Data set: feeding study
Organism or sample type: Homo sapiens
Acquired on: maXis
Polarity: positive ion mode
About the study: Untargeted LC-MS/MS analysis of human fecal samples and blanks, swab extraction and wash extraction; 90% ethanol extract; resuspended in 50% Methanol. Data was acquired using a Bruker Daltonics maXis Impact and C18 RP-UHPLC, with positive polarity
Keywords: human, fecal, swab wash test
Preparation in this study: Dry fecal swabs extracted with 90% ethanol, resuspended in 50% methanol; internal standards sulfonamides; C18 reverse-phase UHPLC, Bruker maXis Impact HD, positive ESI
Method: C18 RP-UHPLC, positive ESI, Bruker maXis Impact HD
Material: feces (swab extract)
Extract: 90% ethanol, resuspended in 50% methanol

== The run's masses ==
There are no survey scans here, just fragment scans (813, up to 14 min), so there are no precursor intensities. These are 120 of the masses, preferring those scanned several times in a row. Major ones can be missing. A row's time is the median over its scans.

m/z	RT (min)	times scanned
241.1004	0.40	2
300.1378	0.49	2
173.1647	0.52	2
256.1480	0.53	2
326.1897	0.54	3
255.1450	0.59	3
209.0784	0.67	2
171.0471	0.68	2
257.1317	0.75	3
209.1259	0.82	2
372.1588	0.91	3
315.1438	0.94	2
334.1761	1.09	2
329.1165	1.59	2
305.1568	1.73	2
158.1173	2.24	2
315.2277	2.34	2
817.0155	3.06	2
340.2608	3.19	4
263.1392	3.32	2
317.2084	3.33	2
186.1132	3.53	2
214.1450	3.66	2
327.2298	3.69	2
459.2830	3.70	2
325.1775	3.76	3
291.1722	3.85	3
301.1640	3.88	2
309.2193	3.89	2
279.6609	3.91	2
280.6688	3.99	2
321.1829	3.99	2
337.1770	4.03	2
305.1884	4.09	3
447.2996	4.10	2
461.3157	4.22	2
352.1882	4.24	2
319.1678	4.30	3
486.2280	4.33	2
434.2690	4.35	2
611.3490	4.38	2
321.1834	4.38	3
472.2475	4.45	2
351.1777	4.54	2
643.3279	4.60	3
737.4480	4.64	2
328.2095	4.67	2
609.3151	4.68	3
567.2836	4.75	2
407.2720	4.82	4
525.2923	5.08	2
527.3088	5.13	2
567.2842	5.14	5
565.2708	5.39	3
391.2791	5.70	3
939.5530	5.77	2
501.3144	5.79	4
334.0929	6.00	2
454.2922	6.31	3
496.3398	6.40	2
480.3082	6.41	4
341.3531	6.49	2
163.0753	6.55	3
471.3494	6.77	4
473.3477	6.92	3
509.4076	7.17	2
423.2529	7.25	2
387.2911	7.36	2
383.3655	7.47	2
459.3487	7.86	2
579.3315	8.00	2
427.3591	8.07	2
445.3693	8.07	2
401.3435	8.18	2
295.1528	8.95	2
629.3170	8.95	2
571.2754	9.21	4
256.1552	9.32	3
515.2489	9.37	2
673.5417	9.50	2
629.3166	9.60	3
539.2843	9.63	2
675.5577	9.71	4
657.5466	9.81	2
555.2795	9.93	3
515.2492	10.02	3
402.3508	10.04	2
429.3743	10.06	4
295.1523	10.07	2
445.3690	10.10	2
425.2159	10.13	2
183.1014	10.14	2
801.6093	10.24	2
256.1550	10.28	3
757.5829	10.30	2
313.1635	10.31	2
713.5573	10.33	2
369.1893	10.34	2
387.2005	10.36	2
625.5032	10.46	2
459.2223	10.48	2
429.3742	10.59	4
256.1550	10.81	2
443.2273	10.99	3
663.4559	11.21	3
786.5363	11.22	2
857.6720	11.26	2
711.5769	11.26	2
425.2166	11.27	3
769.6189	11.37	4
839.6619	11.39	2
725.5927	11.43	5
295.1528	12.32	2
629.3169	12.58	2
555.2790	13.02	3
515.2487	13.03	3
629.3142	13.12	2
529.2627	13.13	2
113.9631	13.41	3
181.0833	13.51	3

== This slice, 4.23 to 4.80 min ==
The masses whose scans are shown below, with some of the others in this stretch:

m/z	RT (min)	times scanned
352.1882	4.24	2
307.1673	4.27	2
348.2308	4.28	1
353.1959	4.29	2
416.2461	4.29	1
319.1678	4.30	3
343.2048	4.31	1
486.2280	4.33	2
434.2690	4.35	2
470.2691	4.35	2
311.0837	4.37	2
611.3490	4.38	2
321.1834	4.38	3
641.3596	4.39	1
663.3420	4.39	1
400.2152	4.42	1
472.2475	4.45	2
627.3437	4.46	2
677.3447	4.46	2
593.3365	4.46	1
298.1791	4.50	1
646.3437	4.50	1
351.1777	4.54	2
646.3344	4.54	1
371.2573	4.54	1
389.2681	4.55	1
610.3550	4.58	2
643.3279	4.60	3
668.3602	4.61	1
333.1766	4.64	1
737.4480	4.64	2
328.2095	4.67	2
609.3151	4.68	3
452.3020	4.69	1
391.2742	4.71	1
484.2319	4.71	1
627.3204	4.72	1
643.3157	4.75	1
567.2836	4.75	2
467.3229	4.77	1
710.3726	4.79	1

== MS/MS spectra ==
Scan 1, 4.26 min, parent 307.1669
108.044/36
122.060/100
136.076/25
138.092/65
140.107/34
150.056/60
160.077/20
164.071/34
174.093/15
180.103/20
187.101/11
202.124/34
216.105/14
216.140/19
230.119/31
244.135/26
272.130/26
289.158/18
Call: C16H23N2O4+; most likely C16H22N2O4 as [M+H]+. No structure assigned.
Assigned peaks:
- 108.044: C6H6NO+
- 122.060: C7H8NO+
- 136.076: C8H10NO+
- 138.092: C8H12NO+
- 140.107: C8H14NO+
- 150.056: C8H8NO2+
- 160.077: C10H10NO+
- 164.071: C9H10NO2+
- 174.093: C11H12NO+
- 180.103: C10H14NO2+
- 202.124: C13H16NO+
- 216.140: C14H18NO+
- 230.119: C14H16NO2+
- 244.135: C15H18NO2+
- 272.130: C16H18NO3+
- 289.158: C16H21N2O3+

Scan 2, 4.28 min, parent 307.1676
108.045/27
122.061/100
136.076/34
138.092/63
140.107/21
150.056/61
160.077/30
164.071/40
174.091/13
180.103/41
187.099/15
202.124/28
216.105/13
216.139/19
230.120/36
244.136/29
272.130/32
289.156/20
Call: The ion is C16H23N2O4+.
Assigned peaks:
- 108.045: C6H6NO+
- 122.061: C7H8NO+
- 136.076: C8H10NO+
- 138.092: C8H12NO+
- 140.107: C8H14NO+
- 150.056: C8H8NO2+
- 160.077: C10H10NO+
- 164.071: C9H10NO2+
- 174.091: C11H12NO+
- 180.103: C10H14NO2+
- 202.124: C13H16NO+
- 216.139: C14H18NO+
- 244.136: C15H18NO2+
- 272.130: C16H18NO3+
- 289.156: C16H21N2O3+

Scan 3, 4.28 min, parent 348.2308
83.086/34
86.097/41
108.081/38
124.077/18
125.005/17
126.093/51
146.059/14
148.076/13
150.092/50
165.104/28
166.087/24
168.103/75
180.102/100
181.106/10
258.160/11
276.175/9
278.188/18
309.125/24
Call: Low-mass fragments fit 126.093 C7H12NO+, 124.077 C7H10NO+, 86.097 C5H12N+, 83.086 C6H11+. Tentative formulas, best first: C19H30N3O3+ 0.08.

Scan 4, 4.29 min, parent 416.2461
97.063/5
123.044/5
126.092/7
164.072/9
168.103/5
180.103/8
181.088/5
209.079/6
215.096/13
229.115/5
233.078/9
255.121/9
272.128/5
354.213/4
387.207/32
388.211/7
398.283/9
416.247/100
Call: Tentative formulas, best first: C21H38NO5S+ 0.11.

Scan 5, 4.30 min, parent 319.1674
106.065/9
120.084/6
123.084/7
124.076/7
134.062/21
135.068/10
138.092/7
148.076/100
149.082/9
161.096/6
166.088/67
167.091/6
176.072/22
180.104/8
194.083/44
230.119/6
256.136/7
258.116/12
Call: C17H23N2O4+; most likely C17H22N2O4 as [M+H]+. No structure assigned.
Assigned peaks:
- 106.065: C7H8N+
- 124.076: C7H10NO+
- 134.062: C8H8NO+
- 138.092: C8H12NO+
- 148.076: C9H10NO+
- 161.096: C11H13O+
- 166.088: C9H12NO2+
- 176.072: C10H10NO2+
- 180.104: C10H14NO2+
- 194.083: C10H12NO3+
- 230.119: C14H16NO2+
- 256.136: C16H18NO2+

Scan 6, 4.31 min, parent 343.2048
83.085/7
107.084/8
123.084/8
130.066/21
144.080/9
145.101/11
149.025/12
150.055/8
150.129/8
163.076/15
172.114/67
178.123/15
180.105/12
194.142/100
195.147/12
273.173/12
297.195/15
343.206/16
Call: Low-mass fragments fit 150.129 C10H16N+, 83.085 C6H11+. Tentative formulas, best first: C20H27N2O3+ 0.43.

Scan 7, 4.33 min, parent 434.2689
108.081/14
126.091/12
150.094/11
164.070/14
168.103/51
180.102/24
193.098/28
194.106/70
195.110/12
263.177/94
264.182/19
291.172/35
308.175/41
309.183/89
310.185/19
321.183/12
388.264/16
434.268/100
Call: The ion is C23H36N3O5+.
Assigned peaks:
- 108.081: C7H10N+
- 126.091: C7H12NO+
- 164.070: C9H10NO2+
- 168.103: C9H14NO2+
- 180.102: C10H14NO2+
- 193.098: C10H13N2O2+
- 388.264: C22H34N3O3+
- 434.268: precursor

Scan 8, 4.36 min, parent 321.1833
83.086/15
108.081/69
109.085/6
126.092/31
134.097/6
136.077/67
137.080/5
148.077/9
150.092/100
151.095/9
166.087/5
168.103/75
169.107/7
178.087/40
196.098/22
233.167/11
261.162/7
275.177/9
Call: C17H25N2O4+; most likely C17H24N2O4 as [M+H]+. No structure assigned. This scan alone may not settle the call.
Assigned peaks:
- 83.086: C6H11+
- 108.081: C7H10N+
- 126.092: C7H12NO+
- 134.097: C9H12N+
- 136.077: C8H10NO+
- 148.077: C9H10NO+
- 150.092: C9H12NO+
- 166.087: C9H12NO2+
- 168.103: C9H14NO2+
- 178.087: C10H12NO2+
- 196.098: C10H14NO3+
- 233.167: C14H21N2O+
- 261.162: C15H21N2O2+
- 275.177: C16H23N2O2+

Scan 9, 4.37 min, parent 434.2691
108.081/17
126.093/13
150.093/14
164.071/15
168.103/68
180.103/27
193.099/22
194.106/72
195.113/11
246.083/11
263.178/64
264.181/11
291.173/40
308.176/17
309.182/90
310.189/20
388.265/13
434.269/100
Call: The ion is C23H36N3O5+.
Assigned peaks:
- 108.081: C7H10N+
- 126.093: C7H12NO+
- 164.071: C9H10NO2+
- 168.103: C9H14NO2+
- 180.103: C10H14NO2+
- 195.113: C10H15N2O2+
- 434.269: precursor

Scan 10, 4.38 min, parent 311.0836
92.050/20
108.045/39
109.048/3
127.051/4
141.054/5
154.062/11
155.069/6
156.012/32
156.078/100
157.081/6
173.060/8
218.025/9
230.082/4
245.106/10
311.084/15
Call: [M+H]+ of C12H14N4O4S, probably Sulfadimethoxine, COc1cc(NS(=O)(=O)c2ccc(N)cc2)nc(OC)n1. Class: Benzene and substituted derivatives.
Assigned peaks:
- 92.050: C6H6N+ (piece *c1ccc(N)cc1)
- 108.045: C6H6NO+
- 127.051: C5H7N2O2+
- 141.054: C7H9O3+
- 155.069: C8H11O3+
- 156.012: C6H6NO2S+ (piece *S(=O)(=O)c1ccc(N)cc1)
- 245.106: C12H13N4O2+
- 311.084: precursor
Ranked candidates for C12H14N4O4S [M+H]+:
- Sulfadimethoxine, COc1cc(NS(=O)(=O)c2ccc(N)cc2)nc(OC)n1 0.79
- sulphamoprine, COc1cc(OC)nc(NS(=O)(=O)c2ccc(N)cc2)n1 0.09
- Sulfadoxine, COc1ncnc(NS(=O)(=O)c2ccc(N)cc2)c1OC 0.05
- none of these 0.07

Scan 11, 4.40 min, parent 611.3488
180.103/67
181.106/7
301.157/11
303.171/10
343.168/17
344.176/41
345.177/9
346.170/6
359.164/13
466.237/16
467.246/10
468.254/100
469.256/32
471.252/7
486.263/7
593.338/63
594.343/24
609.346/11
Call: C33H47N4O7+; most likely C33H46N4O7 as [M+H]+. No structure assigned. Class: Tetrapyrroles and derivatives.
Assigned peaks:
- 180.103: C10H14NO2+
- 344.176: C22H22N3O+
- 593.338: C33H45N4O6+
Ranked candidates for C33H46N4O7 [M+H]+:
- CCC1C(C=C2NC(Cc3[nH]c(CC4NC(=O)C(C(C)O)=C4C)c(C)c3CCC(=O)O)=C(CCC(=O)O)C2C)NC(=O)C1C 0.06
- CC=C1C(O)NC(Cc2[nH]c(C=c3[nH]c(=C(O)C4NC(=O)C(C)C4CC)c(C)c3CCC(=O)O)c(CCC(=O)O)c2C)C1C 0.06
- none of these 0.88

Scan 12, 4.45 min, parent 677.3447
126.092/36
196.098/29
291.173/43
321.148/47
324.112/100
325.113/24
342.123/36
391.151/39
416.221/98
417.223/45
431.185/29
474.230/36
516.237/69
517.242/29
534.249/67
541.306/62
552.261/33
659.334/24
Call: Mass differences fit H2O to 659.334. Tentative formulas, best first: C38H49N2O9+ 0.17.

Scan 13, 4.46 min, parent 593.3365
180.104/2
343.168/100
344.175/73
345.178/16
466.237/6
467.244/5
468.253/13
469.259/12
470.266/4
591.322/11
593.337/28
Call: C33H45N4O6+; most likely C33H44N4O6 as [M+H]+. No structure assigned. Class: Tetrapyrroles and derivatives.
Assigned peaks:
- 344.175: C22H22N3O+
- 467.244: C28H35O6+
- 469.259: C28H37O6+
- 593.337: precursor
Ranked candidates for C33H44N4O6 [M+H]+:
- CCC1=C(C)C(=O)NC1CC1=NC(=Cc2[nH]c(CC3NC(=O)C(CC)C3C)c(C)c2CCC(=O)O)C(CCC(=O)O)=C1C (in silico) 0.12
- CCC=C(C)C(Cc1[nH]c(C=C2N=C(CC3NC(=O)C(C)=C3CC)C(C)=C2CCC(=O)O)c(CCC(=O)O)c1C)NC=O 0.04
- none of these 0.84

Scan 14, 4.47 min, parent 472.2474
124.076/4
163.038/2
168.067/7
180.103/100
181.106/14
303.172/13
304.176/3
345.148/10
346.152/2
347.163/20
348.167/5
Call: Tentative formulas, best first: C23H39NO7P+ 0.24.

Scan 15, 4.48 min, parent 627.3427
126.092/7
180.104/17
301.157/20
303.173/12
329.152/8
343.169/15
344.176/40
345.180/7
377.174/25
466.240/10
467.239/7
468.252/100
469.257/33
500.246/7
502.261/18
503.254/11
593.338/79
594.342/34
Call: Best ion formula, uncertain: C33H47N4O8+. This ion alone may not settle the call.
Assigned peaks:
- 126.092: C7H12NO+
- 180.104: C10H14NO2+
- 344.176: C22H22N3O+
- 500.246: C31H34NO5+

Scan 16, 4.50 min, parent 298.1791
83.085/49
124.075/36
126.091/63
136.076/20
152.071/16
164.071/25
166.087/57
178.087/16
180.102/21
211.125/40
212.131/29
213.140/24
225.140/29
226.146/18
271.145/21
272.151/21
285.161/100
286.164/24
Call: Low-mass fragments fit 83.085 C6H11+.

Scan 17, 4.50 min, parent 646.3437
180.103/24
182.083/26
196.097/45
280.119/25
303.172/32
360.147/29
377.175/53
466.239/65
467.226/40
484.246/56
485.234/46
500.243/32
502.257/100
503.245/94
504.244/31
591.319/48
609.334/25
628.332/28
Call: Mass differences fit H2O to 628.332. Tentative formulas, best first: C38H48NO8+ 0.39.

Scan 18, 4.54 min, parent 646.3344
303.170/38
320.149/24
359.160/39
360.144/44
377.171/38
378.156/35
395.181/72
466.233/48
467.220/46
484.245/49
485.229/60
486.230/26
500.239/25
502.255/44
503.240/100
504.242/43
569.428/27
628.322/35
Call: Mass differences fit H2O to 628.322. Tentative formulas, best first: C31H53NO11P+ 0.79; C38H48NO8+ 0.09. If right, neutral C31H52NO11P, [M+H]+. If C31H53NO11P+: peaks explained: 628.322 C31H51NO10P+, 503.240 C24H40O9P+, 502.255 C24H41NO8P+, 500.239 C24H39NO8P+, 485.229 C24H38O8P+, 484.245 C24H39NO7P+, 467.220 C24H36O7P+, 395.181 C17H32O8P+, 377.171 C17H30O7P+, 360.144 C12H27NO9P+, 359.160 C17H28O6P+, 303.170 C15H28O4P+.

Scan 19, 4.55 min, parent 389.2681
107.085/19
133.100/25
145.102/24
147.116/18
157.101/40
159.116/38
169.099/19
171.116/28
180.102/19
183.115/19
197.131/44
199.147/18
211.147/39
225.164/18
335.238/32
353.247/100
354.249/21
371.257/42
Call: Tentatively 1beta-Hydroxycholic acid, CC(CCC(=O)O)C1CCC2C3C(O)CC4CC(O)CC(O)C4(C)C3CC(O)C12C or a related isomer (C24H40O6, [M+H-2H2O]+). Class: Steroids and steroid derivatives.
Assigned peaks:
- 107.085: C8H11+
- 133.100: C10H13+
- 145.102: C11H13+
- 147.116: C11H15+
- 157.101: C12H13+
- 159.116: C12H15+
- 169.099: C13H13+
- 171.116: C13H15+
- 183.115: C14H15+
- 197.131: C15H17+
- 199.147: C15H19+
- 211.147: C16H19+
- 225.164: C17H21+
- 335.238: C24H31O+
- 353.247: C24H33O2+
- 371.257: C24H35O3+

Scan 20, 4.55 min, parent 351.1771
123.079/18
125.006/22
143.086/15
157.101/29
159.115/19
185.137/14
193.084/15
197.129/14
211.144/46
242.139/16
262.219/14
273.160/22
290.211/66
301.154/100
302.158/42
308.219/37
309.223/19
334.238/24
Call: Best ion formula, uncertain: C17H28NaO6+. This spectrum alone may not be enough to confirm it. Much of the strong signal is not assigned to this ion.

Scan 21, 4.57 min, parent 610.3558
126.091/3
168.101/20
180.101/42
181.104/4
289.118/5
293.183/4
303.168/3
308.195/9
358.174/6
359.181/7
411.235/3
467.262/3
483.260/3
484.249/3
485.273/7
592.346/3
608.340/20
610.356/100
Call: Best ion formula, uncertain: C33H48N5O6+. This ion alone may not settle the call.
Assigned peaks:
- 126.091: C7H12NO+
- 168.101: C9H14NO2+
- 289.118: C15H17N2O4+
- 592.346: C33H46N5O5+
- 610.356: precursor

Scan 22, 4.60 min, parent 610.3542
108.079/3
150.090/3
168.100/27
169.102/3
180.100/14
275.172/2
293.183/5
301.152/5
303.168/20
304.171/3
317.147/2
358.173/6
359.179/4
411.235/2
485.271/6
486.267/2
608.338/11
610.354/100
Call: Best ion formula, uncertain: C33H48N5O6+. This ion alone may not settle the call.
Assigned peaks:
- 108.079: C7H10N+
- 150.090: C9H12NO+
- 275.172: C11H23N4O4+
- 359.179: C23H23N2O2+
- 610.354: precursor

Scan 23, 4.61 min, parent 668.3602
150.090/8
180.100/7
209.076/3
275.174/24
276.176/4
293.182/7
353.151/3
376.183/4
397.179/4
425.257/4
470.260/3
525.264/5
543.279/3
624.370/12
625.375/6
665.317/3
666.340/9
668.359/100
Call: Mass differences fit CO2 to 624.370.

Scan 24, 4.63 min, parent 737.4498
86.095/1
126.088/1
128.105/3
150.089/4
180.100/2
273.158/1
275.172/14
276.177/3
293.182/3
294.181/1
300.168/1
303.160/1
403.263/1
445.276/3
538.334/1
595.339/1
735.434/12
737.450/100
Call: Low-mass fragments fit 86.095 C5H12N+.

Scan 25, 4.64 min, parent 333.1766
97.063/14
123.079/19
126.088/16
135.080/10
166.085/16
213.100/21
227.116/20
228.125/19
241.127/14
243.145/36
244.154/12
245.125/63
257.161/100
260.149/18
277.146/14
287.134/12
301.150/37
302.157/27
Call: Mass differences fit CH4O to 301.150, C2H6O to 287.134.

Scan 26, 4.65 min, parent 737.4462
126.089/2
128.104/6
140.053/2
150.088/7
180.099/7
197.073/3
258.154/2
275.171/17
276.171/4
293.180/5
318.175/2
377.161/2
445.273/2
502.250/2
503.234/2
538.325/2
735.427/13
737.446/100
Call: No confident match or formula.

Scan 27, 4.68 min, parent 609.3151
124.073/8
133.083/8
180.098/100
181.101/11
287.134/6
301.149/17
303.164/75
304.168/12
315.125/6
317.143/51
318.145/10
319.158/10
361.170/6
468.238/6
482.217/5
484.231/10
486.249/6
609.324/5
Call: Tentative formulas, best first: C29H45N4O10+ 0.15.

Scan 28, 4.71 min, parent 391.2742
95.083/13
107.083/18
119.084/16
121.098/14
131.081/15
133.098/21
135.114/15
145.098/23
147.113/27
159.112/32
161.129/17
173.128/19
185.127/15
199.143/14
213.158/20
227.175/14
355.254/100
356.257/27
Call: Mass differences fit 2 H2O to 355.254. Tentative formulas, best first: C18H39N4O3S+ 0.25.

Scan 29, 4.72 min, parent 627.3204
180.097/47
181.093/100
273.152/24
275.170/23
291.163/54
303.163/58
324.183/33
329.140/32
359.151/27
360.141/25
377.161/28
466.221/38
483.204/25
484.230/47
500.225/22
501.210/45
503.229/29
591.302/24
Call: Mass differences fit 2 H2O to 591.302. Tentative formulas, best first: C36H43N4O6+ 0.12.

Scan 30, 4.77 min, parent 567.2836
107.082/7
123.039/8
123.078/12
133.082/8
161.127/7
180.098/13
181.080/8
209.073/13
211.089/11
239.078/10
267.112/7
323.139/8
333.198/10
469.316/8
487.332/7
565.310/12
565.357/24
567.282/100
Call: No confident match or formula.

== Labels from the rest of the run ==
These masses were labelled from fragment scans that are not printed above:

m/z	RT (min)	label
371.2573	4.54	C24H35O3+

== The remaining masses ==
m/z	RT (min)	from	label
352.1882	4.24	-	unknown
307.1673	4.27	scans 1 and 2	probably C16H22N2O4 [M+H]+
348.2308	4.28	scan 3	unknown
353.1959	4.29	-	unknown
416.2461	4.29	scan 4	unknown
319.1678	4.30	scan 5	probably C17H22N2O4 [M+H]+
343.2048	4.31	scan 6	unknown
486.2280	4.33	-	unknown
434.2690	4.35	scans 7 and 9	C23H36N3O5+
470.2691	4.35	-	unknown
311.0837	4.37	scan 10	likely Sulfadimethoxine, C12H14N4O4S [M+H]+, often an added standard
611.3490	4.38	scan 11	probably C33H46N4O7 [M+H]+
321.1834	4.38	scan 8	probably C17H24N2O4 [M+H]+
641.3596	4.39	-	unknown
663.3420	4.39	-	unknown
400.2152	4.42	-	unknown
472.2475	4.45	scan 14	unknown
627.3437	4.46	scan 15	tentatively C33H47N4O8+
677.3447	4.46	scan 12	unknown
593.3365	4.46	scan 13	probably C33H44N4O6 [M+H]+
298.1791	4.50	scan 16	unknown
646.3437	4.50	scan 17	unknown
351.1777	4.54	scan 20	tentatively C17H28NaO6+ (the spectrum may be mixed)
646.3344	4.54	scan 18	unknown
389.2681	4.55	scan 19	tentatively 1beta-Hydroxycholic acid or an isomer, C24H40O6 [M+H-2H2O]+
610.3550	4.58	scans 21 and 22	tentatively C33H48N5O6+
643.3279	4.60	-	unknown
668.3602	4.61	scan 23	unknown
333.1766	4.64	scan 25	unknown
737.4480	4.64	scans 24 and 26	unknown
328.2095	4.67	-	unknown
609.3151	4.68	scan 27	unknown
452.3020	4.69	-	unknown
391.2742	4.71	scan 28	unknown
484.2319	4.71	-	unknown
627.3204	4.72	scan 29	unknown
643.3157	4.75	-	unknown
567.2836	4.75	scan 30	unknown
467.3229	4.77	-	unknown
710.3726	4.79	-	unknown